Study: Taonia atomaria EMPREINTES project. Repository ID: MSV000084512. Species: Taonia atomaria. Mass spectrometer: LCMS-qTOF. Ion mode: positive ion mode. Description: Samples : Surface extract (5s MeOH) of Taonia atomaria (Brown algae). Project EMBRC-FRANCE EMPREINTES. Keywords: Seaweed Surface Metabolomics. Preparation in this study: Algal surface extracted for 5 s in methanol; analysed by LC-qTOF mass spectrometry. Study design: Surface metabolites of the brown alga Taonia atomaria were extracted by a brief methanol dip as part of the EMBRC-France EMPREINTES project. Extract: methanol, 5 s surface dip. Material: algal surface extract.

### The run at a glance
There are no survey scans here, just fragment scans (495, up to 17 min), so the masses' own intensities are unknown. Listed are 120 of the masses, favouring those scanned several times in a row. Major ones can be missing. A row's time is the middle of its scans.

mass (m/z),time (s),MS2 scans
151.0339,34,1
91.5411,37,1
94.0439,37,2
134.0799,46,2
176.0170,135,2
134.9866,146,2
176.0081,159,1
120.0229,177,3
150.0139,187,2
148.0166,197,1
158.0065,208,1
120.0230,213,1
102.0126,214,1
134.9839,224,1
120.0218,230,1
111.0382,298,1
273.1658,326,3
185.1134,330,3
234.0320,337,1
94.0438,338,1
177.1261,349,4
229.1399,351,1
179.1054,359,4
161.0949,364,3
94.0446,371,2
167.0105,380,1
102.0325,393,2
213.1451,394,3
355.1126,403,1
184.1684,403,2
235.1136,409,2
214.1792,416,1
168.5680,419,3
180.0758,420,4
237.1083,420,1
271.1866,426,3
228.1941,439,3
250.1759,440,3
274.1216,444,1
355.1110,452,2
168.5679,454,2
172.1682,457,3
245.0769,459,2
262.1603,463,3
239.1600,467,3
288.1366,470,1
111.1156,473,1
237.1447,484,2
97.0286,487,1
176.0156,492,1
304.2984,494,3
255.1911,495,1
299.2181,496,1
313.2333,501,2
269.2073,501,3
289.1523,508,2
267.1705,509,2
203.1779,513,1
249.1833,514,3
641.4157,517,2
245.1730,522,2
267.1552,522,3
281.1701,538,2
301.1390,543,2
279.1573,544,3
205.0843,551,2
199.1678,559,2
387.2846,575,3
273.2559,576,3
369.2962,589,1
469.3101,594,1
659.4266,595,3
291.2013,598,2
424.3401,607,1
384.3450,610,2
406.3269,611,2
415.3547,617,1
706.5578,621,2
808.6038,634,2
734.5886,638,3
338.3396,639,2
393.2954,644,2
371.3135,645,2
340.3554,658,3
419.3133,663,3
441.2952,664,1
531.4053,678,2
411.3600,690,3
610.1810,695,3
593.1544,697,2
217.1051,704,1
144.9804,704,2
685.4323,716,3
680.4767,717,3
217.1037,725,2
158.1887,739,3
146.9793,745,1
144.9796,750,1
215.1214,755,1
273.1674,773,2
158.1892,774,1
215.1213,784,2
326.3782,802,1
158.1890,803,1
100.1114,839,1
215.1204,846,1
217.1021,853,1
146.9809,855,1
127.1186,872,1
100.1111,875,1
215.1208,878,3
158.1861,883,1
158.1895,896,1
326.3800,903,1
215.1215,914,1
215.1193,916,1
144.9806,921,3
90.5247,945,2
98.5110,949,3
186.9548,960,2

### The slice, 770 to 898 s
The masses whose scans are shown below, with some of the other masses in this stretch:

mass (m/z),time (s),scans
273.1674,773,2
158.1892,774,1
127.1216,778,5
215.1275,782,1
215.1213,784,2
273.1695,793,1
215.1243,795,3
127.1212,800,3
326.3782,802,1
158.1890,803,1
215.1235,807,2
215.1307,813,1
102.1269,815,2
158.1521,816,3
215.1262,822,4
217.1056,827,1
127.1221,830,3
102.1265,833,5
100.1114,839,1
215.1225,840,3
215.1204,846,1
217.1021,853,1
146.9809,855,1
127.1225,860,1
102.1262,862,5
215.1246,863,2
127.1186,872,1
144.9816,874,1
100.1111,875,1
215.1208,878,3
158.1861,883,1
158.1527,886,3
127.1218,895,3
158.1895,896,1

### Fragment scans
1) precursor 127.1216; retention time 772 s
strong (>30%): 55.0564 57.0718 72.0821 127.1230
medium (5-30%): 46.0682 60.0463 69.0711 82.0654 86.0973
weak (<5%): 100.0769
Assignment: Ion C7H15N2+, likely [M+H]+ of C7H14N2; structure open. This scan alone may not settle the call.
Possible structures for C7H14N2 [M+H]+ (probability): N'-butyl-N-ethylmethanediimine, CCCCN=C=NCC: 0.05; CCN=C=NCC(C)C (in silico): 0.05; N-butan-2-ylidene-N'-ethylmethanimidamide, CCN=CN=C(C)CC: 0.03; N'-tert-butyl-N-ethylmethanediimine, CCN=C=NC(C)(C)C: 0.03; something else: 0.84
Peak formulas, by exact mass: m/z 69.0711 C5H9+; m/z 72.0821 C4H10N+; m/z 82.0654 C5H8N+; m/z 86.0973 C5H12N+; m/z 127.1230 precursor

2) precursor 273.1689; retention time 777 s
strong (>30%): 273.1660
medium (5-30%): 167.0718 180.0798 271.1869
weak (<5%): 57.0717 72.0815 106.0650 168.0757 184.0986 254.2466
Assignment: Small ions: 106.0650 C7H8N+, 72.0815 C4H10N+. Formula: undetermined. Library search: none.

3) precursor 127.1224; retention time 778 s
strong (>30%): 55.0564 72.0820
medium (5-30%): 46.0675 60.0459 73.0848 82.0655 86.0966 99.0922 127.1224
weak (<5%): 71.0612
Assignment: Ion C7H15N2+, likely [M+H]+ of C7H14N2; structure open.
Peak formulas, by exact mass: m/z 71.0612 C3H7N2+; m/z 72.0820 C4H10N+; m/z 82.0655 C5H8N+; m/z 86.0966 C5H12N+; m/z 99.0922 C5H11N2+; m/z 127.1224 precursor

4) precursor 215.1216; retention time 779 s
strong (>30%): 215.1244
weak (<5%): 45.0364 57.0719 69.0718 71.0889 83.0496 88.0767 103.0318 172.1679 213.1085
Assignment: Small ions: 88.0767 C4H10NO+. Formula: undetermined. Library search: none.

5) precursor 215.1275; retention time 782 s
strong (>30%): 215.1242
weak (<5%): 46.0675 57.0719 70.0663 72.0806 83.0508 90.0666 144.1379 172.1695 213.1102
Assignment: Small ions: 72.0806 C4H10N+, 70.0663 C4H8N+. Possible markers: 70.0663 (proline immonium). Formula: undetermined. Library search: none.

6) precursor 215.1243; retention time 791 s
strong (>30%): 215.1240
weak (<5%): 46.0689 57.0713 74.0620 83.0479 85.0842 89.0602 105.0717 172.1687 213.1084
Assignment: Ion formula probably C9H20NaO4+.

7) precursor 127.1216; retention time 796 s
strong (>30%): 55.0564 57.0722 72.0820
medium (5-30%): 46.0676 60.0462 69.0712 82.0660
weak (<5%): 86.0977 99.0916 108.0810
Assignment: Ion C7H15N2+, likely [M+H]+ of C7H14N2; structure open. This scan alone may not settle the call.
Possible structures for C7H14N2 [M+H]+ (probability): N'-butyl-N-ethylmethanediimine, CCCCN=C=NCC: 0.05; CCN=C=NCC(C)C (in silico): 0.05; N-butan-2-ylidene-N'-ethylmethanimidamide, CCN=CN=C(C)CC: 0.03; N'-tert-butyl-N-ethylmethanediimine, CCN=C=NC(C)(C)C: 0.03; something else: 0.84
Peak formulas, by exact mass: m/z 69.0712 C5H9+; m/z 72.0820 C4H10N+; m/z 82.0660 C5H8N+; m/z 86.0977 C5H12N+; m/z 99.0916 C5H11N2+

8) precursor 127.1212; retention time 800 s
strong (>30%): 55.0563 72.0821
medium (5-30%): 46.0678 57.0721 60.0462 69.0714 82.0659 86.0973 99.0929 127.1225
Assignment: Ion formula probably C7H15N2+. This scan alone may not settle the call.
Peak formulas, by exact mass: m/z 72.0821 C4H10N+; m/z 82.0659 C5H8N+; m/z 86.0973 C5H12N+; m/z 99.0929 C5H11N2+; m/z 127.1225 precursor

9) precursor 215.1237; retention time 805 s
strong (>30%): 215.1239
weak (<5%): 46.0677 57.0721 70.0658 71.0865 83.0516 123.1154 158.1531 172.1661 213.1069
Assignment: Small ions: 71.0865 C5H11+, 70.0658 C4H8N+. Possible markers: 70.0658 (proline immonium). Formula: undetermined. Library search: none.

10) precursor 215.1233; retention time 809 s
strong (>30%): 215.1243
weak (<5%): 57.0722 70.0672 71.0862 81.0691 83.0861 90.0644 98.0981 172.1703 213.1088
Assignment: Small ions: 83.0861 C6H11+, 71.0862 C5H11+. Formula: undetermined. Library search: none.

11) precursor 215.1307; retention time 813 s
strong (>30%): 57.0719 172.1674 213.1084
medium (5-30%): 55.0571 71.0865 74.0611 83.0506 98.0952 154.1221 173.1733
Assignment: Small ions: 98.0952 C6H12N+, 71.0865 C5H11+. Formula: undetermined. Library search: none.

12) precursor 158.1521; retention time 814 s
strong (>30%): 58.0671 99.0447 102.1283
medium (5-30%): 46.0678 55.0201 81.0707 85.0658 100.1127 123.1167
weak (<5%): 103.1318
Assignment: Ion formula probably C9H20NO+.

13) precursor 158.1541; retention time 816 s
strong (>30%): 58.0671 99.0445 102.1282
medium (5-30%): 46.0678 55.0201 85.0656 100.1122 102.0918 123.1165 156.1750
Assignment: Ion formula probably C9H20NO+. This scan alone may not settle the call.

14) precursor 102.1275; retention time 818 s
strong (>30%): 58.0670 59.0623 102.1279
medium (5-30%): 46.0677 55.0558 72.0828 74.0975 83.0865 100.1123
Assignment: Ion formula probably C6H16N+. This scan alone may not settle the call.

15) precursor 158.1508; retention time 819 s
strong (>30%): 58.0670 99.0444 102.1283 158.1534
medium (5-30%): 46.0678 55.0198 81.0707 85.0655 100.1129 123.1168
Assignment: Formula: undetermined. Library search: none.

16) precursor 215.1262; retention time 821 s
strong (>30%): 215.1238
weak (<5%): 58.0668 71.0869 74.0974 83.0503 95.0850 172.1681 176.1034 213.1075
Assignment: Small ions: 74.0974 C4H12N+, 71.0869 C5H11+. Formula: undetermined. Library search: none.

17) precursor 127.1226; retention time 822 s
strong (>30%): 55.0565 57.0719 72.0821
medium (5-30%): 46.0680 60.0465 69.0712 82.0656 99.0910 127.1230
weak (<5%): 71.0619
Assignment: Ion formula probably C7H15N2+. This scan alone may not settle the call.

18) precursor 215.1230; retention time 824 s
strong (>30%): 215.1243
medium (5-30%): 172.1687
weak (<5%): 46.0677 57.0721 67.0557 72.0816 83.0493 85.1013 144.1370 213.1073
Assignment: Small ions: 85.1013 C6H13+, 72.0816 C4H10N+. Formula: undetermined. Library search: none.

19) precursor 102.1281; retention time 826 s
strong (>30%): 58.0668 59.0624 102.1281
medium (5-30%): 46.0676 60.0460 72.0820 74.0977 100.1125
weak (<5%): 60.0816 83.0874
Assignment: Losses from the precursor: C2H4 to 74.0977. Small ions: 100.1125 C6H14N+, 74.0977 C4H12N+, 72.0820 C4H10N+, 60.0816 C3H10N+. Formula: undetermined. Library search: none.

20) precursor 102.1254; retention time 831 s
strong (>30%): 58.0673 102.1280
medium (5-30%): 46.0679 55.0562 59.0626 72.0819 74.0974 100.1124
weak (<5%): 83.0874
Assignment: Formula: undetermined. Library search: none.

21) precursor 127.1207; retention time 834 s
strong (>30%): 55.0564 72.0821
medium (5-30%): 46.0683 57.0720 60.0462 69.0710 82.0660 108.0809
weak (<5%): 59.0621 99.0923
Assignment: Formula: undetermined. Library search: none.

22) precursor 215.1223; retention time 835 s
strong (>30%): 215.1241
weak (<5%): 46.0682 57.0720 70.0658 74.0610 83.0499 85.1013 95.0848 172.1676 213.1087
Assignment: Small ions: 85.1013 C6H13+, 83.0499 C5H7O+, 74.0610 C3H8NO+, 70.0658 C4H8N+. Possible markers: 70.0658 (proline immonium). Formula: undetermined. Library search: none.

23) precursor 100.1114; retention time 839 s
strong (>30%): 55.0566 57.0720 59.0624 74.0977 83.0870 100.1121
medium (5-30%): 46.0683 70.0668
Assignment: Ion formula probably C6H14N+. The call may need more than this one scan. Much of the strong signal is not assigned to this ion.

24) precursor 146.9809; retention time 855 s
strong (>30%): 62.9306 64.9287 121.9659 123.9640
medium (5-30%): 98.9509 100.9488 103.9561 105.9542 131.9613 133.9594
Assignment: Reads as inorganic or metal-containing ion.

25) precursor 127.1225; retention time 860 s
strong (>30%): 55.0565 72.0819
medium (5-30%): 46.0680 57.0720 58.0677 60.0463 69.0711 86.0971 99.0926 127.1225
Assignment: Ion C7H15N2+, likely [M+H]+ of C7H14N2; structure open. This scan alone may not settle the call.
Possible structures for C7H14N2 [M+H]+ (probability): N'-prop-2-ynylbutane-1,4-diamine, C#CCNCCCCN: 0.06; 3-(ethylamino)-2-methylbutanenitrile, CCNC(C)C(C)C#N: 0.04; something else: 0.90
Peak formulas, by exact mass: m/z 69.0711 C5H9+; m/z 72.0819 C4H10N+; m/z 86.0971 C5H12N+; m/z 99.0926 C5H11N2+; m/z 127.1225 precursor

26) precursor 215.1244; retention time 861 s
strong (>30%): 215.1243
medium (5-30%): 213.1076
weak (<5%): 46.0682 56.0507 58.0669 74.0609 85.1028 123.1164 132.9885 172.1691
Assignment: Small ions: 56.0507 C3H6N+. Formula: undetermined. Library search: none.

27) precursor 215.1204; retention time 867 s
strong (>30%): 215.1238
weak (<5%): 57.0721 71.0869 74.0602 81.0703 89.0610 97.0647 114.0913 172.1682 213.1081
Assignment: Small ions: 81.0703 C6H9+, 74.0602 C3H8NO+. Formula: undetermined. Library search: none.

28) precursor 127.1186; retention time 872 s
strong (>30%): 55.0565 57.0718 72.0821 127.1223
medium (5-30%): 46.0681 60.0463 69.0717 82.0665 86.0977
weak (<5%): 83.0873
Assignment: Formula: undetermined. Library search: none.

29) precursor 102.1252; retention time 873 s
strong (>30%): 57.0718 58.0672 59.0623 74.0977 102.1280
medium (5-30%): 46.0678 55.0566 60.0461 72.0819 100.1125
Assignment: Formula: undetermined. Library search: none.

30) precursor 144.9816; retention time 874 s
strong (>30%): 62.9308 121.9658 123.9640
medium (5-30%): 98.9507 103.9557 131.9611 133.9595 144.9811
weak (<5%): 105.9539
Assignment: Reads as inorganic or metal-containing ion.

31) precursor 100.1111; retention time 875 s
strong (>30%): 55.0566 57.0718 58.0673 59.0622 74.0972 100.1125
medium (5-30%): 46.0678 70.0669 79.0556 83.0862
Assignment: Ion formula probably C6H14N+. This scan alone may not settle the call. Much of the strong signal is not assigned to this ion.

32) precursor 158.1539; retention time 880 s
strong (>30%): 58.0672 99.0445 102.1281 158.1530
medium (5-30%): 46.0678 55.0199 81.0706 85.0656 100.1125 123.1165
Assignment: Ion formula probably C9H20NO+. This scan alone may not settle the call.

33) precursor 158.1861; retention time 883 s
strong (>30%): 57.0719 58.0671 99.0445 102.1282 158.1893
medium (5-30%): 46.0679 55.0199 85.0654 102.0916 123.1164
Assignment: Formula: undetermined. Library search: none.

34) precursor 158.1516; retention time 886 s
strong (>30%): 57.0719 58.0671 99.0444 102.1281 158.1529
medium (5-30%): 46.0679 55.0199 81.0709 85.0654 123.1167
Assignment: Ion formula probably C9H20NO+. This scan alone may not settle the call.

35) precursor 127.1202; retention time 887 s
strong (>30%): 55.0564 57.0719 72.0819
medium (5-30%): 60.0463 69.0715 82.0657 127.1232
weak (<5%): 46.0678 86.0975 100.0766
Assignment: Formula: undetermined. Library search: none.

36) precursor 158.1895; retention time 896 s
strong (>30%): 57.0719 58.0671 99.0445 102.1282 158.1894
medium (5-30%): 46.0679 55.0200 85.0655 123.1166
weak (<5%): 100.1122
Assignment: Ion formula C10H24N+; adduct and structure open. Much of the strong signal is not assigned to this ion.

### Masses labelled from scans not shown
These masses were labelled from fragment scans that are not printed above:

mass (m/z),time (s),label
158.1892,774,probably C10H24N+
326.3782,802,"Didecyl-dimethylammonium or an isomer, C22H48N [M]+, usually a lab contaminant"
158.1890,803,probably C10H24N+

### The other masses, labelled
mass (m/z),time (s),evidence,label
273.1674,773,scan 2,no label
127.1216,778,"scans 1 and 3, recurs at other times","probably C7H14N2 [M+H]+ (perhaps background, or a peak's tail)"
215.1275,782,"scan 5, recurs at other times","no label (perhaps background, or a peak's tail)"
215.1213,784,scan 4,no label
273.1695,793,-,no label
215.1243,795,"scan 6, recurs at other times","tentatively C9H20NaO4+ (perhaps background, or a peak's tail)"
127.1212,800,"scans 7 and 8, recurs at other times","probably C7H14N2 [M+H]+ (perhaps background, or a peak's tail)"
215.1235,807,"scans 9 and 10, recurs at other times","no label (perhaps background, or a peak's tail)"
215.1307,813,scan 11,no label
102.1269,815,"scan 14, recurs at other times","tentatively C6H16N+ (perhaps background, or a peak's tail)"
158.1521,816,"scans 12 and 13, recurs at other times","tentatively C9H20NO+ (perhaps background, or a peak's tail)"
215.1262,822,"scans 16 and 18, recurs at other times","no label (perhaps background, or a peak's tail)"
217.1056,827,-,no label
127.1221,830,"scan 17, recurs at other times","tentatively C7H15N2+ (perhaps background, or a peak's tail)"
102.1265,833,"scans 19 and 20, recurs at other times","no label (perhaps background, or a peak's tail)"
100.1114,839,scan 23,tentatively C6H14N+ (the spectrum may be mixed)
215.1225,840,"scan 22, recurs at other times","no label (perhaps background, or a peak's tail)"
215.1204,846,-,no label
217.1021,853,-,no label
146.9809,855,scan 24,probably an inorganic or metal-containing ion
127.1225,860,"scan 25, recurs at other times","probably C7H14N2 [M+H]+ (perhaps background, or a peak's tail)"
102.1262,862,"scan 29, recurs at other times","no label (perhaps background, or a peak's tail)"
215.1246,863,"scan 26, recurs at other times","no label (perhaps background, or a peak's tail)"
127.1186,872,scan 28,no label
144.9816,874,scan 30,probably an inorganic or metal-containing ion
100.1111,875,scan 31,tentatively C6H14N+ (the spectrum may be mixed)
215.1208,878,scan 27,no label
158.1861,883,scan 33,no label
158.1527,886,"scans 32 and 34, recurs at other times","tentatively C9H20NO+ (perhaps background, or a peak's tail)"
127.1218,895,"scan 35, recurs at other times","no label (perhaps background, or a peak's tail)"
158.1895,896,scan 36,probably C10H24N+ (the spectrum may be mixed)